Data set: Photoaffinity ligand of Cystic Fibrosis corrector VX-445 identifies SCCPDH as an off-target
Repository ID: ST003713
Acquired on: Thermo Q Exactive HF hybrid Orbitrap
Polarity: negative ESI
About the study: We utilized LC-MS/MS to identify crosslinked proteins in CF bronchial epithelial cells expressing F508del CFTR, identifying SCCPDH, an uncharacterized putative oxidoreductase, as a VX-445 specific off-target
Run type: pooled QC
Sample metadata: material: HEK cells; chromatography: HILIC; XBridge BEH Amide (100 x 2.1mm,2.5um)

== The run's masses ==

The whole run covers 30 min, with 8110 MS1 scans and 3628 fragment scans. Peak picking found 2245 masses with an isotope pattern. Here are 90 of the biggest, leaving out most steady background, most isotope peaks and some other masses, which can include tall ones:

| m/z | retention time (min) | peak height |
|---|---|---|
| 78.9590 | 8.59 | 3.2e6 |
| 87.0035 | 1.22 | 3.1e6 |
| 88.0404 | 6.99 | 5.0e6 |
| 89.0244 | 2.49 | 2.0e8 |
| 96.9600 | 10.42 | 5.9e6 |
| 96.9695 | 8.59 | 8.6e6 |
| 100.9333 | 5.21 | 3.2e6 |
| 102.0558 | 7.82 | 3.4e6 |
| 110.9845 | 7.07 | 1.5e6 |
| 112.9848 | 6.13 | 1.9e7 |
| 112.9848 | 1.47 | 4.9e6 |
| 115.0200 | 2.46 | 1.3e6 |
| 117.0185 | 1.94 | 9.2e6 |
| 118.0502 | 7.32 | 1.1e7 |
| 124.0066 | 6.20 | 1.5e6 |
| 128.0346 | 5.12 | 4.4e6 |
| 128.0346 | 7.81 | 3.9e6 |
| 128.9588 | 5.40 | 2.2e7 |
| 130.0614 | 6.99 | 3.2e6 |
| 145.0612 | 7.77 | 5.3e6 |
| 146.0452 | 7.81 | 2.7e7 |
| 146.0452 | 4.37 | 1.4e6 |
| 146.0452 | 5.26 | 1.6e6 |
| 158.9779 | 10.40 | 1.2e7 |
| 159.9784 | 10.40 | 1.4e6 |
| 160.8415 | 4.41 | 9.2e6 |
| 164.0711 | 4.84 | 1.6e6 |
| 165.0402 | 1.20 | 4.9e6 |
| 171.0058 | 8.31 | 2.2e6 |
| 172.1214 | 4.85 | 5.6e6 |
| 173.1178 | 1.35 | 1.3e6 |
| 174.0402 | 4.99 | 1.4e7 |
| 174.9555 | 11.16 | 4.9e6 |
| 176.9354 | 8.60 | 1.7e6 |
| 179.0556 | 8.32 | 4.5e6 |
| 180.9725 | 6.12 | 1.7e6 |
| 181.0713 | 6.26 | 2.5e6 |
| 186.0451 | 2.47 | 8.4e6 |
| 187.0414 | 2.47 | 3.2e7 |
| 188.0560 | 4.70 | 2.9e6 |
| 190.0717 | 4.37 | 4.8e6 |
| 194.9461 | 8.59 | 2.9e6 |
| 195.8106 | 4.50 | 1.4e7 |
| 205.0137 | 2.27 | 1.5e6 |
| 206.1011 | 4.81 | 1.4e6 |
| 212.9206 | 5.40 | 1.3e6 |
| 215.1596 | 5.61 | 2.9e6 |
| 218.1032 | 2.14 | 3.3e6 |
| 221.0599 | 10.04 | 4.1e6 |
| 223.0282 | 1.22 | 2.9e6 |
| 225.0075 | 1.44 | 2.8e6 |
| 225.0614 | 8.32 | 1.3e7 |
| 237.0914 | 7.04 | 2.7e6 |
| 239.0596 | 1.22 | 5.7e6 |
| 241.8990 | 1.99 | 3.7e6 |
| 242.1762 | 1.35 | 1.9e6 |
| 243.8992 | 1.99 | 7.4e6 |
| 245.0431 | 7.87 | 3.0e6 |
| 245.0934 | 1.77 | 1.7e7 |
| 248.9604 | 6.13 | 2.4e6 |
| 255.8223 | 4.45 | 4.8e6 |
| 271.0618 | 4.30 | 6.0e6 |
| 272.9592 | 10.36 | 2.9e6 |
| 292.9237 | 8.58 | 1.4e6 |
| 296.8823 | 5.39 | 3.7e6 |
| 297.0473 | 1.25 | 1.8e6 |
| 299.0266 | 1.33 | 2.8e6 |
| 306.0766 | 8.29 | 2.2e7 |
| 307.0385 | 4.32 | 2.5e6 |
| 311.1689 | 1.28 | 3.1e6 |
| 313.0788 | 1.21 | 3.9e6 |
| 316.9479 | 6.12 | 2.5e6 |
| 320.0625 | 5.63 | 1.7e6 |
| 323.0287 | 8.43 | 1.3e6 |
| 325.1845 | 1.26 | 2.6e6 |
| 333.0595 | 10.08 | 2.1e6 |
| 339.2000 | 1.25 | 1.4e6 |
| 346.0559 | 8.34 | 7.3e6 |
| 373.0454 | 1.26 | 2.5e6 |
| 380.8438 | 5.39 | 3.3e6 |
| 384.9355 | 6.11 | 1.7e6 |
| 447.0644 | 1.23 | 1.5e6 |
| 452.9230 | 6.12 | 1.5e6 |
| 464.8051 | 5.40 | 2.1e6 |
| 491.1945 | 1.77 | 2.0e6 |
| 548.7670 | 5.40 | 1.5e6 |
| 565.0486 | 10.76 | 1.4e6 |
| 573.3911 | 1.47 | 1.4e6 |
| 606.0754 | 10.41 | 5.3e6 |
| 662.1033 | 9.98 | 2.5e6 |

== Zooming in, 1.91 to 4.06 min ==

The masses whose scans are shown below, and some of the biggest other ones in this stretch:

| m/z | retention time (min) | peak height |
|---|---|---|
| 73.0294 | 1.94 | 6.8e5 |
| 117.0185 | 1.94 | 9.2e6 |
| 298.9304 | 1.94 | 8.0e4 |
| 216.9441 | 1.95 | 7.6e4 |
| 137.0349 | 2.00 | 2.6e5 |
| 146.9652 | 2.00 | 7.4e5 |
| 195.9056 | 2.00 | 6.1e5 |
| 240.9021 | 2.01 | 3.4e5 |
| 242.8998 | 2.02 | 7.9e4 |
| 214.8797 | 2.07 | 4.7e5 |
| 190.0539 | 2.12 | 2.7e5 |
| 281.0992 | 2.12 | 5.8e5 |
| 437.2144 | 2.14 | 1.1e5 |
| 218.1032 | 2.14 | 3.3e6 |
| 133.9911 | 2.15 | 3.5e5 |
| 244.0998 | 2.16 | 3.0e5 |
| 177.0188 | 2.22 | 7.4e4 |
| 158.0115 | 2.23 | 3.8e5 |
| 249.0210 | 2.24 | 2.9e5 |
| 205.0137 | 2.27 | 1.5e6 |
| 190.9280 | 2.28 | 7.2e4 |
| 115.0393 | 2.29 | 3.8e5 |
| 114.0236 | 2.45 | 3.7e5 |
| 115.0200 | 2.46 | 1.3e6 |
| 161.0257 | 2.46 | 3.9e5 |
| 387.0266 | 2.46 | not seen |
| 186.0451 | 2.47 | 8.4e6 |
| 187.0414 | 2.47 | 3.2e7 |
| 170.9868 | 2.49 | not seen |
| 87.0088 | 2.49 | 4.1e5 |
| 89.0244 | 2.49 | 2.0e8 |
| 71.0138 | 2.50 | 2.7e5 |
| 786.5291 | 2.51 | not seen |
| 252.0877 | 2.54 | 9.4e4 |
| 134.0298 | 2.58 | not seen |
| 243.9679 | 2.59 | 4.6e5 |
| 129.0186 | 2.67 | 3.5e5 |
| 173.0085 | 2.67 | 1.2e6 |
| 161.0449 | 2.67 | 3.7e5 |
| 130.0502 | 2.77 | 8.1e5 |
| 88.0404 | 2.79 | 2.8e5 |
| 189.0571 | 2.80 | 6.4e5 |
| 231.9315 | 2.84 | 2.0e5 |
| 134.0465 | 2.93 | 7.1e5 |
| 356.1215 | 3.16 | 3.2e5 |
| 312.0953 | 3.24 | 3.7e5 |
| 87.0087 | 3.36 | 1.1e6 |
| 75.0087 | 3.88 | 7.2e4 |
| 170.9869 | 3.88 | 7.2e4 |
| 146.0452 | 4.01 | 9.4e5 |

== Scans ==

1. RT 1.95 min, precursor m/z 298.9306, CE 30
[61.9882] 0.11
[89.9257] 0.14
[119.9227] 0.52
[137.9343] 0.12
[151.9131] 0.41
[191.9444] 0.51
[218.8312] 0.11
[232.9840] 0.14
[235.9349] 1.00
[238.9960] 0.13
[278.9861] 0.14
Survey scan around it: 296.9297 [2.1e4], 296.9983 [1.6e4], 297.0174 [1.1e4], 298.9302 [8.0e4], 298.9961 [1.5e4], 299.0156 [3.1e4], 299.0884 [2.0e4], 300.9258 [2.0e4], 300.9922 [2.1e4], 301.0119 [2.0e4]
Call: Likely inorganic or metal-containing ion.

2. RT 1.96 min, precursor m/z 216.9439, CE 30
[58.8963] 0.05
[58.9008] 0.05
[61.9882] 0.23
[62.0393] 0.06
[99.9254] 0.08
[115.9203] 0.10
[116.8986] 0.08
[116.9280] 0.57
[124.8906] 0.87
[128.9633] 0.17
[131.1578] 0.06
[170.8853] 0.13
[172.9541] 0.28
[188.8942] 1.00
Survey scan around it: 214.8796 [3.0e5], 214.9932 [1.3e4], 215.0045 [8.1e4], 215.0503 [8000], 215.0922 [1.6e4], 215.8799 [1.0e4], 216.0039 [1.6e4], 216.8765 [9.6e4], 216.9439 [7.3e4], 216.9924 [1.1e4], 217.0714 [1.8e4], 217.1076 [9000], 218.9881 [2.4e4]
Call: Likely inorganic or metal-containing ion. The spectrum may be mixed.

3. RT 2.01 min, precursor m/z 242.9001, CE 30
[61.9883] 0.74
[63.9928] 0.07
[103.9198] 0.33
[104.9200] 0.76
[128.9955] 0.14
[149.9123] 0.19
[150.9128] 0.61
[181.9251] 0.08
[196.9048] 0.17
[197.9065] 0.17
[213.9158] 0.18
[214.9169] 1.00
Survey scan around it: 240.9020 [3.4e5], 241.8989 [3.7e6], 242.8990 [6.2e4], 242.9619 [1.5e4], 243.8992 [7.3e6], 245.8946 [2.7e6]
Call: Likely inorganic or metal-containing ion.

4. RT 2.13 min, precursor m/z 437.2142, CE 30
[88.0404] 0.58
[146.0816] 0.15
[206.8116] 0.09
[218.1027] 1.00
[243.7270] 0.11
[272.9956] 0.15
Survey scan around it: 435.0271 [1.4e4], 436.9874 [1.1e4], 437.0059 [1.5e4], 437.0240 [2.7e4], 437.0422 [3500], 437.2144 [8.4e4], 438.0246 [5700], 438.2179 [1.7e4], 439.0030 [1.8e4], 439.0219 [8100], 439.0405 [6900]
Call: Ion formula C18H33N2O10-; adduct and structure open. Likely class: Organooxygen compounds.
Assigned peaks: 88.0404: C3H6NO2-; 146.0816: C6H12NO3-; 218.1027: C9H16NO5-

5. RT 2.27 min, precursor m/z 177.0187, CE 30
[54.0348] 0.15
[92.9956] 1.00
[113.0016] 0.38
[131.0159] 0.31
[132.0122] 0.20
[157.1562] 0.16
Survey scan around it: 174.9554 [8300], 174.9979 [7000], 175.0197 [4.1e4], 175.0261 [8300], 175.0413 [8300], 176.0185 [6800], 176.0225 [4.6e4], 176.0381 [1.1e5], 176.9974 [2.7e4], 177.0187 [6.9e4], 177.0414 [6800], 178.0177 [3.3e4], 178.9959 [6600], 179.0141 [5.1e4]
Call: Precursor loses CH2O2 + H2O to 113.0016.

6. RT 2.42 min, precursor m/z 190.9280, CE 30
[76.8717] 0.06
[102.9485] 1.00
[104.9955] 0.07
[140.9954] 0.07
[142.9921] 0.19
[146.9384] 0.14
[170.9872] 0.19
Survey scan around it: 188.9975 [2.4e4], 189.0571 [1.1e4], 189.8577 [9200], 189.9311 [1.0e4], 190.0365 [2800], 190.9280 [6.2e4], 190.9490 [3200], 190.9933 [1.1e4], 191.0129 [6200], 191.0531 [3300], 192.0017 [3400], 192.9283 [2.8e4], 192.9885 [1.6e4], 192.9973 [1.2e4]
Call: Likely inorganic or metal-containing ion.

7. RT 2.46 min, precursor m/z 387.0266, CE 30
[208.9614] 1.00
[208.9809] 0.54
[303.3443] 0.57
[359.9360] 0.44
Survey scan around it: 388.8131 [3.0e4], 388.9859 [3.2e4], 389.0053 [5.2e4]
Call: Likely inorganic or metal-containing ion.

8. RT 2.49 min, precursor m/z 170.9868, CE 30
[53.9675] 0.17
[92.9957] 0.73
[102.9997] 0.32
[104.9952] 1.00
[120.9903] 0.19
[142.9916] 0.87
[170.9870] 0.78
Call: Tentative composition C5F5O-.
Possible structures for C5HF5O [M-H]- (probability): 3,4,4,5,5-pentafluorocyclopent-2-en-1-one, O=C1C=C(F)C(F)(F)C1(F)F: 0.07; 2,3,4,5,6-pentafluoro-2H-pyran, FC1=C(F)C(F)=C(F)C(F)O1: 0.04; O=C1C(F)=CC(F)(F)C1(F)F (in silico): 0.04; something else: 0.85
Assigned peaks: 92.9957: C3F3- (loss of C2F2O); 104.9952: C4F3- (loss of CF2O); 120.9903: C4F3O- (loss of CF2); 142.9916: C4F5- (loss of CO); 170.9870: C5F5O- precursor

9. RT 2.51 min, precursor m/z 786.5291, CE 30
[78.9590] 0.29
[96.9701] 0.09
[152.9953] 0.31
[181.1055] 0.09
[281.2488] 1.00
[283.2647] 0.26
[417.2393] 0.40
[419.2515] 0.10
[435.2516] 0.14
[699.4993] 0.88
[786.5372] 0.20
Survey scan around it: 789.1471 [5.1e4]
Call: [M-H]- of PS 18:1_18:1, C42H78NO10P (rule-based lipid annotation). Double-bond positions are not determined.
Assigned peaks: 78.9590: O3P-; 96.9701: H2O4P-; 152.9953: C3H6O5P-; 281.2488: C18H33O2-; 283.2647: C18H35O2-; 417.2393: C21H38O6P-; 435.2516: C21H40O7P-

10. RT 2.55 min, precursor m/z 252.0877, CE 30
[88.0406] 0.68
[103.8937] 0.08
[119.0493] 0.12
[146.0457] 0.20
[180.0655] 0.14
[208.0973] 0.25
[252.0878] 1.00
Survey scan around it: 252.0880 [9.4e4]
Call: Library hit: N-Lactoyl-tyrosine (N-Lac-Tyr); C12H15NO5; [M-H]-; C(c1ccc(O)cc1)C(N=C(O)C(C)O)C(=O)O. Class: Organic acids and derivatives > Carboxylic acids and derivatives.
Assigned peaks: 88.0406: C3H6NO2-; 119.0493: C8H7O-; 146.0457: C5H8NO4-; 180.0655: C9H10NO3- (loss of C3H4O2); 208.0973: C11H14NO3- (loss of CO2); 252.0878: C12H14NO5- precursor

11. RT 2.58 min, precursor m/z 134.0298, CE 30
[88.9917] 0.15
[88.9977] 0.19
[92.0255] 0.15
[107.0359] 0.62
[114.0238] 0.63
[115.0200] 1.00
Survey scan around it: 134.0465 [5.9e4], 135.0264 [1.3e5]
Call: Precursor loses HF to 114.0238.

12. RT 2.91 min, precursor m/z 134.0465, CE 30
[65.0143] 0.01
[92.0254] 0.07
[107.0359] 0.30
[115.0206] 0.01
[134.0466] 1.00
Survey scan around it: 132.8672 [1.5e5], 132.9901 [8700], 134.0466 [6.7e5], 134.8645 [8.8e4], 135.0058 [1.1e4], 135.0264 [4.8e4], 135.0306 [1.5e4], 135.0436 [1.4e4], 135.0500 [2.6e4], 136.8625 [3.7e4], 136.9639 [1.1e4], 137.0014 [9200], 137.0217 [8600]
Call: Ion formula C5H4N5-; adduct and structure open.
Assigned peaks: 92.0254: C4H2N3- (loss of CH2N2); 107.0359: C4H3N4- (loss of HCN); 134.0466: C5H4N5- precursor

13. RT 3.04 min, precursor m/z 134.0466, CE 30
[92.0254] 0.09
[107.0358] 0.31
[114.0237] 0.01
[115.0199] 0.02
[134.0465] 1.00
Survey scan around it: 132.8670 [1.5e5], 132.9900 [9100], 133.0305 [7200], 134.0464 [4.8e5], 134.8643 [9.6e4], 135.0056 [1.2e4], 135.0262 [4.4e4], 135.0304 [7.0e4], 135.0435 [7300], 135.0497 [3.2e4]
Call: Ion formula C5H4N5-; adduct and structure open.
Assigned peaks: 92.0254: C4H2N3- (loss of CH2N2); 107.0358: C4H3N4- (loss of HCN); 134.0465: C5H4N5- precursor

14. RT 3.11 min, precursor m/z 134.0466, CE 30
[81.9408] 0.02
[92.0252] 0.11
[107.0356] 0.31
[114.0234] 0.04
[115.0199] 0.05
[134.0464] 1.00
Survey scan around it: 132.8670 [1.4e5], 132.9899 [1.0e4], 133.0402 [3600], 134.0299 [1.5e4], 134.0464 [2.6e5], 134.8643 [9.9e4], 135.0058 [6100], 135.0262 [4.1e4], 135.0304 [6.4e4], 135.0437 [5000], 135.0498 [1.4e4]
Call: Ion formula C5H4N5-; adduct and structure open.
Assigned peaks: 92.0252: C4H2N3- (loss of CH2N2); 107.0356: C4H3N4- (loss of HCN); 134.0464: C5H4N5- precursor

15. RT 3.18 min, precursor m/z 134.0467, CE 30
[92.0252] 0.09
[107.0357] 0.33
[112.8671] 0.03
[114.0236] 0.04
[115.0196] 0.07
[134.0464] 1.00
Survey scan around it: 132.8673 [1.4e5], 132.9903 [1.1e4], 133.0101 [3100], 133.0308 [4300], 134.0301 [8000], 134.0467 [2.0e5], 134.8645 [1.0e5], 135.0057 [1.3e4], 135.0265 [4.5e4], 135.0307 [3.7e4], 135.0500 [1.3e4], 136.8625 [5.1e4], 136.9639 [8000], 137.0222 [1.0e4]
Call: Ion formula C5H4N5-; adduct and structure open.
Assigned peaks: 92.0252: C4H2N3- (loss of CH2N2); 107.0357: C4H3N4- (loss of HCN); 134.0464: C5H4N5- precursor

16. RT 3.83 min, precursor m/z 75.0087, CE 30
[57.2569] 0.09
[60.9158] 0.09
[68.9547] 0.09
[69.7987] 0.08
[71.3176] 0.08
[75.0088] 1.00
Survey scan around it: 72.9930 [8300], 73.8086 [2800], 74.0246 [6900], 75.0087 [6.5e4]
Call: Ion formula C2H3O3-; adduct and structure open. A better scan would help confirm this.

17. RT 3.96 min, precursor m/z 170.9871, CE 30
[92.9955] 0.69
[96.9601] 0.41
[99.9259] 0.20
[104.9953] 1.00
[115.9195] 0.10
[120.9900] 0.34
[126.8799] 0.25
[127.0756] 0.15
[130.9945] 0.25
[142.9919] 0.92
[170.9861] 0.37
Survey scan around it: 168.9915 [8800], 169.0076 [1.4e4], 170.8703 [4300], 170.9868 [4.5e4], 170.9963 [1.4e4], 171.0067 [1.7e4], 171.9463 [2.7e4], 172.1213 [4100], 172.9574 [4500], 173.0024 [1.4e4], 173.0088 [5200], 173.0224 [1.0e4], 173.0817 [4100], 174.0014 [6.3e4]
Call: Tentative composition C5F5O-.
Possible structures for C5HF5O [M-H]- (probability): 3,4,4,5,5-pentafluorocyclopent-2-en-1-one, O=C1C=C(F)C(F)(F)C1(F)F: 0.07; 2,3,4,5,6-pentafluoro-2H-pyran, FC1=C(F)C(F)=C(F)C(F)O1: 0.04; O=C1C(F)=CC(F)(F)C1(F)F (in silico): 0.04; something else: 0.85
Assigned peaks: 92.9955: C3F3- (loss of C2F2O); 104.9953: C4F3- (loss of CF2O); 120.9900: C4F3O- (loss of CF2); 142.9919: C4F5- (loss of CO); 170.9861: C5F5O- precursor

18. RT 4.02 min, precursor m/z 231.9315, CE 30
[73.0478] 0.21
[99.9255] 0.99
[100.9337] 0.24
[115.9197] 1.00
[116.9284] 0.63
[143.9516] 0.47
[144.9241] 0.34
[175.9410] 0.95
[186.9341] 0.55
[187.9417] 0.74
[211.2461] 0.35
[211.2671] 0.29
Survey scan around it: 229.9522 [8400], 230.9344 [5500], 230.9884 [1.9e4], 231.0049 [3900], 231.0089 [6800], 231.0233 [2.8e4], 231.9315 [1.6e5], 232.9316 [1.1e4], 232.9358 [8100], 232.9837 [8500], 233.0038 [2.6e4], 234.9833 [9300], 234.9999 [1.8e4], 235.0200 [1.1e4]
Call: Likely inorganic or metal-containing ion.

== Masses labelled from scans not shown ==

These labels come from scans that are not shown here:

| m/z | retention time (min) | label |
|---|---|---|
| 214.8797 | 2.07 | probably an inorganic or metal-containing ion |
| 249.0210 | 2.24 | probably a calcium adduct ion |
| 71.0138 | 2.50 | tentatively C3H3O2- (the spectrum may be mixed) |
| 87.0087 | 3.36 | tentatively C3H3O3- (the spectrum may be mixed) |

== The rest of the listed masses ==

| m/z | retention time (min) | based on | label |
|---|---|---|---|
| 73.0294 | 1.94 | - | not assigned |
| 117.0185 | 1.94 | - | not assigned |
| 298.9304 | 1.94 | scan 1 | probably an inorganic or metal-containing ion |
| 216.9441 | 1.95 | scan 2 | probably an inorganic or metal-containing ion |
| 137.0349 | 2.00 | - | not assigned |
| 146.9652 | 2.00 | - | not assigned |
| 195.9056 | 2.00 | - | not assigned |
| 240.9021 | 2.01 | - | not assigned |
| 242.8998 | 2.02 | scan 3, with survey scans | probably an isotope peak of 240.9021 |
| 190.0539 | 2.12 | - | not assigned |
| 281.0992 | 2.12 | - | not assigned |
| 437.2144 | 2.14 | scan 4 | C18H33N2O10- |
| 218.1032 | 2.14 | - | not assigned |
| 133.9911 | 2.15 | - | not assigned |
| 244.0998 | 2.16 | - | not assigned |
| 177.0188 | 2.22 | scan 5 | not assigned |
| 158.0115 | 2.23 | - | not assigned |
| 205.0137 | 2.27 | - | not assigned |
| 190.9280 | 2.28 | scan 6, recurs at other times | probably an inorganic or metal-containing ion (perhaps background, or a peak's tail) |
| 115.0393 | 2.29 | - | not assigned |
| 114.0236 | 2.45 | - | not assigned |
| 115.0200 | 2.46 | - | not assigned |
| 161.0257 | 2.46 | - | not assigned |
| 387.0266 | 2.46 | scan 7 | probably an inorganic or metal-containing ion (not in the survey scan, so doubtful) |
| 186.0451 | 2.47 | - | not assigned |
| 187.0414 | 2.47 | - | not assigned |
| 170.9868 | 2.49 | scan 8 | tentatively C5F5O- (not in the survey scan, so doubtful) |
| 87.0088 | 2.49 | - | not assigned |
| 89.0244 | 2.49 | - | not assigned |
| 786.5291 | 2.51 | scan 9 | PS 18:1_18:1, C42H78NO10P [M-H]- (not in the survey scan, so doubtful) |
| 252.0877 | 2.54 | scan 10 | putatively N-Lactoyl-tyrosine (N-Lac-Tyr), C12H15NO5 [M-H]- |
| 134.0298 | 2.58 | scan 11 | not assigned |
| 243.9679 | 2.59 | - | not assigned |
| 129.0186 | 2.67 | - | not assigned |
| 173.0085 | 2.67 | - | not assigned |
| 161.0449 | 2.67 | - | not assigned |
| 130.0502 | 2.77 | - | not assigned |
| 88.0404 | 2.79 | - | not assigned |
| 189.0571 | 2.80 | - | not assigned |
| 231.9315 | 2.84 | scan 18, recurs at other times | probably an inorganic or metal-containing ion (perhaps background, or a peak's tail) |
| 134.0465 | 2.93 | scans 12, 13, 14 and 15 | C5H4N5- |
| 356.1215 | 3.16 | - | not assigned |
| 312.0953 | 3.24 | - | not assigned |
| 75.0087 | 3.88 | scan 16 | probably C2H3O3- |
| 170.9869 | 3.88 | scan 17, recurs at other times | tentatively C5F5O- (perhaps background, or a peak's tail) |
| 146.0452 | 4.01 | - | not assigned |